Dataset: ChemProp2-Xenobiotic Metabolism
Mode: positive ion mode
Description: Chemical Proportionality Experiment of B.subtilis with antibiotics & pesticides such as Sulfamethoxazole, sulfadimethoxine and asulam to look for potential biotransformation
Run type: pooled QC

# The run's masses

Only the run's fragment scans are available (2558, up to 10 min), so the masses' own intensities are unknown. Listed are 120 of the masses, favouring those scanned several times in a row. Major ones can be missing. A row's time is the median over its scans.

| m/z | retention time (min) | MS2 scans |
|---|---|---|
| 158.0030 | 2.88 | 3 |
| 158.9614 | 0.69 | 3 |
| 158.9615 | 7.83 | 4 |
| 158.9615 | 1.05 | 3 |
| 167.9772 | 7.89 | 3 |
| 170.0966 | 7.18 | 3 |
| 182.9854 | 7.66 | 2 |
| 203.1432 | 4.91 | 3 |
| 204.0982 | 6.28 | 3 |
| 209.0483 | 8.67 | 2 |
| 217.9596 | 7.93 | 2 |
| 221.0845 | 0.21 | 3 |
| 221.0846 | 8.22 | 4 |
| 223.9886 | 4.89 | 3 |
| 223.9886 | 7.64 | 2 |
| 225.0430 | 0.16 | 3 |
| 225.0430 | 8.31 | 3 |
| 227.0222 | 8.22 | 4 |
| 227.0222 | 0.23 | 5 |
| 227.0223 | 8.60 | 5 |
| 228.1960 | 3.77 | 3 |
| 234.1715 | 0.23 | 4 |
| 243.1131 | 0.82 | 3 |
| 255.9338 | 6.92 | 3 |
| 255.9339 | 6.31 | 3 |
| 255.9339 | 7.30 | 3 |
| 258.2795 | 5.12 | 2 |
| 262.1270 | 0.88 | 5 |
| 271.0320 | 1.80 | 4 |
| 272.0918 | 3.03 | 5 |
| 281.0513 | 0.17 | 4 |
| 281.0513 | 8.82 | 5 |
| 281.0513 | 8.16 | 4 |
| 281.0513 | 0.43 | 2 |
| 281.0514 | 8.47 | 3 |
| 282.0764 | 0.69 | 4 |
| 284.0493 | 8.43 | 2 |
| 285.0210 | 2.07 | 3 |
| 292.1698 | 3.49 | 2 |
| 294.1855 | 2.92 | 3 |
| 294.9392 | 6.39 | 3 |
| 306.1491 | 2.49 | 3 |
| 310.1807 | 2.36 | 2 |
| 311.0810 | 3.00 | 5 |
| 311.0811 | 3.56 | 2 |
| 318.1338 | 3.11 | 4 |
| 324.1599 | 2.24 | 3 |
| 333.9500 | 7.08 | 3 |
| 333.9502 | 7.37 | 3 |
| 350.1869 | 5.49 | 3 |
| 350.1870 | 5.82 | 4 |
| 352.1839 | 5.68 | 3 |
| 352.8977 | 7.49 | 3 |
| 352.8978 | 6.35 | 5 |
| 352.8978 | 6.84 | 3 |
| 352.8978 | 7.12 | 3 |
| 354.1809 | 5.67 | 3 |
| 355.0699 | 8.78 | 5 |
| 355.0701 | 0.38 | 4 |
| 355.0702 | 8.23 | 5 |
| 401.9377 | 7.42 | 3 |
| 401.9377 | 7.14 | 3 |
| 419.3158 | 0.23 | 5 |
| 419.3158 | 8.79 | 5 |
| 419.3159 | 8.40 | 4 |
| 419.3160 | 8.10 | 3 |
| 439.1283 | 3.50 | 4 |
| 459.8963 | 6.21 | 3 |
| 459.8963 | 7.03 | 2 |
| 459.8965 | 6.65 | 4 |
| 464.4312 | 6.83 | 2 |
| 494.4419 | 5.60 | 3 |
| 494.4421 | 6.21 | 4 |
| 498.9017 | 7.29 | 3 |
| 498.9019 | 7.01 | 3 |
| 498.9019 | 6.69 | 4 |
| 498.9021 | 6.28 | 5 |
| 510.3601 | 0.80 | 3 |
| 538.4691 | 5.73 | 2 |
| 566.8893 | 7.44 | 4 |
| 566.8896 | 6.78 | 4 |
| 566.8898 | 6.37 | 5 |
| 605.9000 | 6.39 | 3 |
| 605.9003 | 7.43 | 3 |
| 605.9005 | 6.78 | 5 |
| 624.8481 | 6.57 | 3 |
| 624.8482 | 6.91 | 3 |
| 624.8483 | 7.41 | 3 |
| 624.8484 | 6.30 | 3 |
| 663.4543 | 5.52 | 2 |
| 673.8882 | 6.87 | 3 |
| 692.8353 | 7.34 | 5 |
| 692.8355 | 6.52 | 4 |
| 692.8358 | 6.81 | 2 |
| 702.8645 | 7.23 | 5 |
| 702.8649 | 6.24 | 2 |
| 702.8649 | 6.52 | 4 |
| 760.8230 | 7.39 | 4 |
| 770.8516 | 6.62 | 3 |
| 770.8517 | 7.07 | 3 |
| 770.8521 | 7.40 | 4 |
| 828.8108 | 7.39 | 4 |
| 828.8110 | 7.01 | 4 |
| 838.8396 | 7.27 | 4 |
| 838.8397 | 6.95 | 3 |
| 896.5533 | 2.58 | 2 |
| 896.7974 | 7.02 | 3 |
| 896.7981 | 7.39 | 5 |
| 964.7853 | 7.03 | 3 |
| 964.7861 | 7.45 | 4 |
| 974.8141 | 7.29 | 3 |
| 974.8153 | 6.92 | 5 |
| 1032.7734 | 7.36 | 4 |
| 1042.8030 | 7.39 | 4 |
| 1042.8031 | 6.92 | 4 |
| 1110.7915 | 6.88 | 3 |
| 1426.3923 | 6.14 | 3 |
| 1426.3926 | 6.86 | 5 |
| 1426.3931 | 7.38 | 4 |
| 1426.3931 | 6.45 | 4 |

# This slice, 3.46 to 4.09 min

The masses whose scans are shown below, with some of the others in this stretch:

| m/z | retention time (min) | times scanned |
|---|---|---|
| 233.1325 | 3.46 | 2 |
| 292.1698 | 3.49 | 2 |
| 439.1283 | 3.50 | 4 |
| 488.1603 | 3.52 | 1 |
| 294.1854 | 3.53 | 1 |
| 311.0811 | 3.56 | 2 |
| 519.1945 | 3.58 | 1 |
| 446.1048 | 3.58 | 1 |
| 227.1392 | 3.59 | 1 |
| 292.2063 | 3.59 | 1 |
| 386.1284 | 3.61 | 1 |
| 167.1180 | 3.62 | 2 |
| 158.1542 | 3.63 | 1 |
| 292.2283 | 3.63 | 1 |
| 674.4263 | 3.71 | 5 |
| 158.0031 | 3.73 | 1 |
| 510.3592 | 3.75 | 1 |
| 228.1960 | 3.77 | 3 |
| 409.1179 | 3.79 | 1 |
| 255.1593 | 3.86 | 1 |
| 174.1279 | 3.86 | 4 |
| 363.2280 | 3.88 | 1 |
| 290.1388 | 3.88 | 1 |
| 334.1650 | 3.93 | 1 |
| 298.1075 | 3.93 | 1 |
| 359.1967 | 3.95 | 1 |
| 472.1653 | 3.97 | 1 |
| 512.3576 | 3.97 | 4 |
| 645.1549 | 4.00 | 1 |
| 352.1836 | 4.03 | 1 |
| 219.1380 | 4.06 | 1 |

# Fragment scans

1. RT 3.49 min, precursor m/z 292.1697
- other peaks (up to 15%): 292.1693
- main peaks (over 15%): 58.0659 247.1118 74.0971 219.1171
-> [M+H]+ of C20H21NO; best candidate, uncertain: Cotriptyline, CN(C)CC(=O)C=C1c2ccccc2CCc2ccccc21. Likely class: Dibenzocycloheptenes.
Peak assignments:
- m/z 58.0659 C3H8N+
- m/z 74.0971 C4H12N+
- m/z 219.1171 C17H15+ (C3H7NO lost)
- m/z 247.1118 C18H15O+ (C2H7N lost)
- m/z 292.1693 C20H22NO+ precursor
Chance of each structure for C20H21NO [M+H]+:
- Cotriptyline, CN(C)CC(=O)C=C1c2ccccc2CCc2ccccc21 (51%)
- 2-(2,5-diphenylfuran-3-yl)-N,N-dimethylethanamine, CN(C)CCc1cc(-c2ccccc2)oc1-c1ccccc1 (24%)
- other (25%)

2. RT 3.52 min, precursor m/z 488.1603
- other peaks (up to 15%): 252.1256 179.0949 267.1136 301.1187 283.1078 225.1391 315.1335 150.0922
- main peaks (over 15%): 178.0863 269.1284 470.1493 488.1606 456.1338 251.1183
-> C22H26N5O6S+; most likely C22H25N5O6S as [M+H]+. No structure assigned.
Peak assignments:
- m/z 150.0922 C9H12NO+
- m/z 178.0863 C10H12NO2+
- m/z 456.1338 C21H22N5O5S+ (CH4O lost)
- m/z 470.1493 C22H24N5O5S+ (H2O lost)
- m/z 488.1606 C22H26N5O6S+ precursor

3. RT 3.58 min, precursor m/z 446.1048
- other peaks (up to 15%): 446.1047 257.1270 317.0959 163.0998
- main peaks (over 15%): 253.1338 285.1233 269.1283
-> No confident formula. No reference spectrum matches.

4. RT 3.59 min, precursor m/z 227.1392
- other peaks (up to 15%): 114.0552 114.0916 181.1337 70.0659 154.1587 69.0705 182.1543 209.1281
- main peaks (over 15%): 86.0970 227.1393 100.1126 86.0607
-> C11H19N2O3+; most likely C11H18N2O3 as [M+H]+. No structure assigned. Likely class: Carboxylic acids and derivatives.
Peak assignments:
- m/z 69.0705 C5H9+
- m/z 70.0659 C4H8N+
- m/z 86.0607 C4H8NO+
- m/z 86.0970 C5H12N+
- m/z 100.1126 C6H14N+
- m/z 114.0552 C5H8NO2+
- m/z 114.0916 C6H12NO+
- m/z 181.1337 C10H17N2O+ (CH2O2 lost)
- m/z 209.1281 C11H17N2O2+ (H2O lost)
- m/z 227.1393 C11H19N2O3+ precursor
Chance of each structure for C11H18N2O3 [M+H]+:
- cyclo(L-Leu-L-4-Hyp), CC(C)CC1NC(=O)C2CC(O)CN2C1=O (15%)
- CC(C)CC1NC(=O)C2C(O)CCN2C1=O (11%)
- CCC(C)C1NC(=O)C2CC(O)CN2C1=O (6%)
- CCC(C)C1NC(=O)C2C(O)CCN2C1=O (4%)
- CC(C)CC1N=C(O)C2CCC(O)N2C1=O (3%)
- other (61%)

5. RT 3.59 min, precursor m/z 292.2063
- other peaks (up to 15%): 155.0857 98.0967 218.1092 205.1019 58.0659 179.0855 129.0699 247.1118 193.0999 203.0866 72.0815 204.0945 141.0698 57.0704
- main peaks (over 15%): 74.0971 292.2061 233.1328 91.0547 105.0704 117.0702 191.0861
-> C21H26N+; most likely C21H25N as [M+H]+. No structure assigned. Likely class: Dibenzocycloheptenes.
Peak assignments:
- m/z 57.0704 C4H9+
- m/z 58.0659 C3H8N+
- m/z 72.0815 C4H10N+
- m/z 74.0971 C4H12N+
- m/z 91.0547 C7H7+
- m/z 98.0967 C6H12N+
- m/z 105.0704 C8H9+
- m/z 117.0702 C9H9+
- m/z 129.0699 C10H9+
- m/z 141.0698 C11H9+
- m/z 155.0857 C12H11+
- m/z 179.0855 C14H11+
- m/z 191.0861 C15H11+
- m/z 205.1019 C16H13+ (C5H13N lost)
- m/z 218.1092 C17H14+•
- m/z 233.1328 C18H17+ (C3H9N lost)
- m/z 292.2061 C21H26N+ precursor
Chance of each structure for C21H25N [M+H]+:
- CCN(C)CCC=C1c2ccccc2CCc2ccccc21 (21%)
- CC(C)NCCC=C1c2ccccc2CCc2ccccc21 (16%)
- other (63%)

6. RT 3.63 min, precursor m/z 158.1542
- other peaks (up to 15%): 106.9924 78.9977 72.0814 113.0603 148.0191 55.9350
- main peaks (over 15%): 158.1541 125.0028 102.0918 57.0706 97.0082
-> C9H20NO+; most likely C9H19NO as [M+H]+. No structure assigned.

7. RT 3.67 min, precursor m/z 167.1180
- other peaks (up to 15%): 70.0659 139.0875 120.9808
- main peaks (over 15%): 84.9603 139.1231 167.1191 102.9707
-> Ion formula probably C9H15N2O+.

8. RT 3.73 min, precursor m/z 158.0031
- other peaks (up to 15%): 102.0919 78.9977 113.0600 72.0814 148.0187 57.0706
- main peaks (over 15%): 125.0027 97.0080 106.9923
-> No confident formula. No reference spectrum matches.

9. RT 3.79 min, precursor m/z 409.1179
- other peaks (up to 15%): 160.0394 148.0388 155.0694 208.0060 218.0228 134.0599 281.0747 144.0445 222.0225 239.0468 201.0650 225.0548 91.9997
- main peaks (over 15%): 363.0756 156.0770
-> Neutral losses: C2H6O to 363.0756. Tentative formulas, best first: C17H21N4O6S+ 0.76. If right, neutral C17H20N4O6S, [M+H]+. If C17H21N4O6S+: fragment formulas: 363.0756 C15H15N4O5S+, 281.0747 C16H13N2OS+, 222.0225 C10H8NO3S+, 208.0060 C9H6NO3S+, 160.0394 C9H6NO2+, 156.0770 C6H10N3O2+, 148.0388 C8H6NO2+, 144.0445 C9H6NO+, 134.0599 C8H8NO+. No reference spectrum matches.

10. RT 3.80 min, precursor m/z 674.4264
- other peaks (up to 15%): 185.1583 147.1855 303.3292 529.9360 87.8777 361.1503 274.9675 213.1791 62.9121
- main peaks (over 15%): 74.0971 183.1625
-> By mass alone: 74.0971 C4H12N+. Tentative formulas, best first: C38H60NO9+ 0.39. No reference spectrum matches.

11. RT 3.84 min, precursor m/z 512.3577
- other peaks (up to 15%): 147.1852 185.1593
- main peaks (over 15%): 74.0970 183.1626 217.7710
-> By mass alone: 74.0970 C4H12N+. Tentative formulas, best first: C28H50NO7+ 0.15. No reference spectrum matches.

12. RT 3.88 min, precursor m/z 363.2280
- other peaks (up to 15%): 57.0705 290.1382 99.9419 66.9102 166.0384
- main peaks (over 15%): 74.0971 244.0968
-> By mass alone: 74.0971 C4H12N+. Tentative formulas, best first: C20H31N2O4+ 0.26. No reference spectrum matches.

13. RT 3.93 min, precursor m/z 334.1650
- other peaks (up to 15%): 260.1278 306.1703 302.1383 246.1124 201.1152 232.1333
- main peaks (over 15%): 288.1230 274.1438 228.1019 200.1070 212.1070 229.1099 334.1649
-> C18H24NO5+; most likely C18H23NO5 as [M+H]+. No structure assigned.
Peak assignments:
- m/z 200.1070 C13H14NO+
- m/z 212.1070 C14H14NO+
- m/z 228.1019 C14H14NO2+
- m/z 229.1099 C14H15NO2+•
- m/z 232.1333 C14H18NO2+
- m/z 246.1124 C14H16NO3+ (C4H8O2 lost)
- m/z 260.1278 C15H18NO3+ (C3H6O2 lost)
- m/z 274.1438 C16H20NO3+ (C2H4O2 lost)
- m/z 288.1230 C16H18NO4+ (C2H6O lost)
- m/z 306.1703 C17H24NO4+ (CO lost)
- m/z 334.1649 C18H24NO5+ precursor

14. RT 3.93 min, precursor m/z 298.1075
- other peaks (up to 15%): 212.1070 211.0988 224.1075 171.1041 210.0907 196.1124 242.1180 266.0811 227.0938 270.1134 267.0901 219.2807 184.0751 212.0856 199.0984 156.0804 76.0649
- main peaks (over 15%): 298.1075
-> C17H16NO4+; most likely C17H15NO4 as [M+H]+. No structure assigned.
Peak assignments:
- m/z 156.0804 C11H10N+
- m/z 171.1041 C12H13N+•
- m/z 184.0751 C12H10NO+
- m/z 196.1124 C14H14N+
- m/z 211.0988 C14H13NO+•
- m/z 212.1070 C14H14NO+ (C3H2O3 lost)
- m/z 224.1075 C15H14NO+ (C2H2O3 lost)
- m/z 227.0938 C14H13NO2+•
- m/z 242.1180 C15H16NO2+ (C2O2 lost)
- m/z 266.0811 C16H12NO3+ (CH4O lost)
- m/z 267.0901 C16H13NO3+•
- m/z 270.1134 C16H16NO3+ (CO lost)
- m/z 298.1075 C17H16NO4+ precursor

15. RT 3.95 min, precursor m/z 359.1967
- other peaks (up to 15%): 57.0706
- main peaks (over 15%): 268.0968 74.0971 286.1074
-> By mass alone: 74.0971 C4H12N+. Tentative formulas, best first: C20H27N2O4+ 0.17. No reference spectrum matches.

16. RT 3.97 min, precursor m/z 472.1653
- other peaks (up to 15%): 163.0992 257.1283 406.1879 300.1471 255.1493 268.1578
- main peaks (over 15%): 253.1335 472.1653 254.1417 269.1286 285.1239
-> No confident formula. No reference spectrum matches.

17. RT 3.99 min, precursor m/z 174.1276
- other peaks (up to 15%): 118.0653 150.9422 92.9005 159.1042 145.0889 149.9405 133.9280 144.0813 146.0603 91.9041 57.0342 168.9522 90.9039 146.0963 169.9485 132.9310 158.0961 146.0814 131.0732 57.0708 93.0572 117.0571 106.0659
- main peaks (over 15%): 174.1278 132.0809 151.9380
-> [M+H]+ of C12H15N, probably 2,2,4-Trimethyl-1,2-dihydroquinoline, CC1=CC(C)(C)Nc2ccccc21.

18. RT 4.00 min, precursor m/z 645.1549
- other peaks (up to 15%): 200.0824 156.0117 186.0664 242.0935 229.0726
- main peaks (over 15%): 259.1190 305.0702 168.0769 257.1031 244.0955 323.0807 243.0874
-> Ion formula probably C26H29N8O8S2+.
Peak assignments:
- m/z 156.0117 C6H6NO2S+
- m/z 168.0769 C7H10N3O2+
- m/z 242.0935 C13H12N3O2+

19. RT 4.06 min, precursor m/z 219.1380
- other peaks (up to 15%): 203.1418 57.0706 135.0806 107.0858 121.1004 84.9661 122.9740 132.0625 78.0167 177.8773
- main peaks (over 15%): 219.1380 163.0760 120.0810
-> Neutral losses: C4H8 to 163.0760. By mass alone: 135.0806 C9H11O+, 107.0858 C8H11+. No confident formula. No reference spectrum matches.

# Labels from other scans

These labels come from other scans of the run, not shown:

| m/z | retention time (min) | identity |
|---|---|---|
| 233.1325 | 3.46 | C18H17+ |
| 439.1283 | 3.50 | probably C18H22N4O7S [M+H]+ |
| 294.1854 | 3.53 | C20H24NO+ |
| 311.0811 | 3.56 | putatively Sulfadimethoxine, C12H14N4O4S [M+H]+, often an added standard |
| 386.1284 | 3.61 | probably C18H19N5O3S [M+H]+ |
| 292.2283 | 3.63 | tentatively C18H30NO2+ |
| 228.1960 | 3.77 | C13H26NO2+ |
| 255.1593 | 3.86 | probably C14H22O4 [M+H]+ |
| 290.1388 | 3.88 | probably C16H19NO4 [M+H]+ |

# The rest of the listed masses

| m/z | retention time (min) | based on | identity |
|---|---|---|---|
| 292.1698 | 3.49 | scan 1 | tentatively Cotriptyline, C20H21NO [M+H]+ |
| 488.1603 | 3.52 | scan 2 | probably C22H25N5O6S [M+H]+ |
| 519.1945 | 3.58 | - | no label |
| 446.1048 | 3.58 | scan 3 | no label |
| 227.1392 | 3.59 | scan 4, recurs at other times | probably C11H18N2O3 [M+H]+ (perhaps background, or a peak's tail) |
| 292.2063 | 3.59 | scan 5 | probably C21H25N [M+H]+ |
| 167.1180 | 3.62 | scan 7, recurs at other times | tentatively C9H15N2O+ (perhaps background, or a peak's tail) |
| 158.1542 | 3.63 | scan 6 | probably C9H19NO [M+H]+ |
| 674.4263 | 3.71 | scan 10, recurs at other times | no label (perhaps background, or a peak's tail) |
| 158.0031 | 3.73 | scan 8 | no label |
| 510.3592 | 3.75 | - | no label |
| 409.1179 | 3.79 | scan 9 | no label |
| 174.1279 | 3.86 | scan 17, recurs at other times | likely 2,2,4-Trimethyl-1,2-dihydroquinoline, C12H15N [M+H]+, usually a lab contaminant (perhaps background, or a peak's tail) |
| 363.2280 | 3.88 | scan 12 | no label |
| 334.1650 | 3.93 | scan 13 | probably C18H23NO5 [M+H]+ |
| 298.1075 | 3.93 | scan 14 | probably C17H15NO4 [M+H]+ |
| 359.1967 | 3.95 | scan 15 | no label |
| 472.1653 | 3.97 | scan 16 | no label |
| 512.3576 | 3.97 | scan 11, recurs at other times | no label (perhaps background, or a peak's tail) |
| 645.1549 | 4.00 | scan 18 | tentatively C26H29N8O8S2+ |
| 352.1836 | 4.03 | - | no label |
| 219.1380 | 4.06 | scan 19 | no label |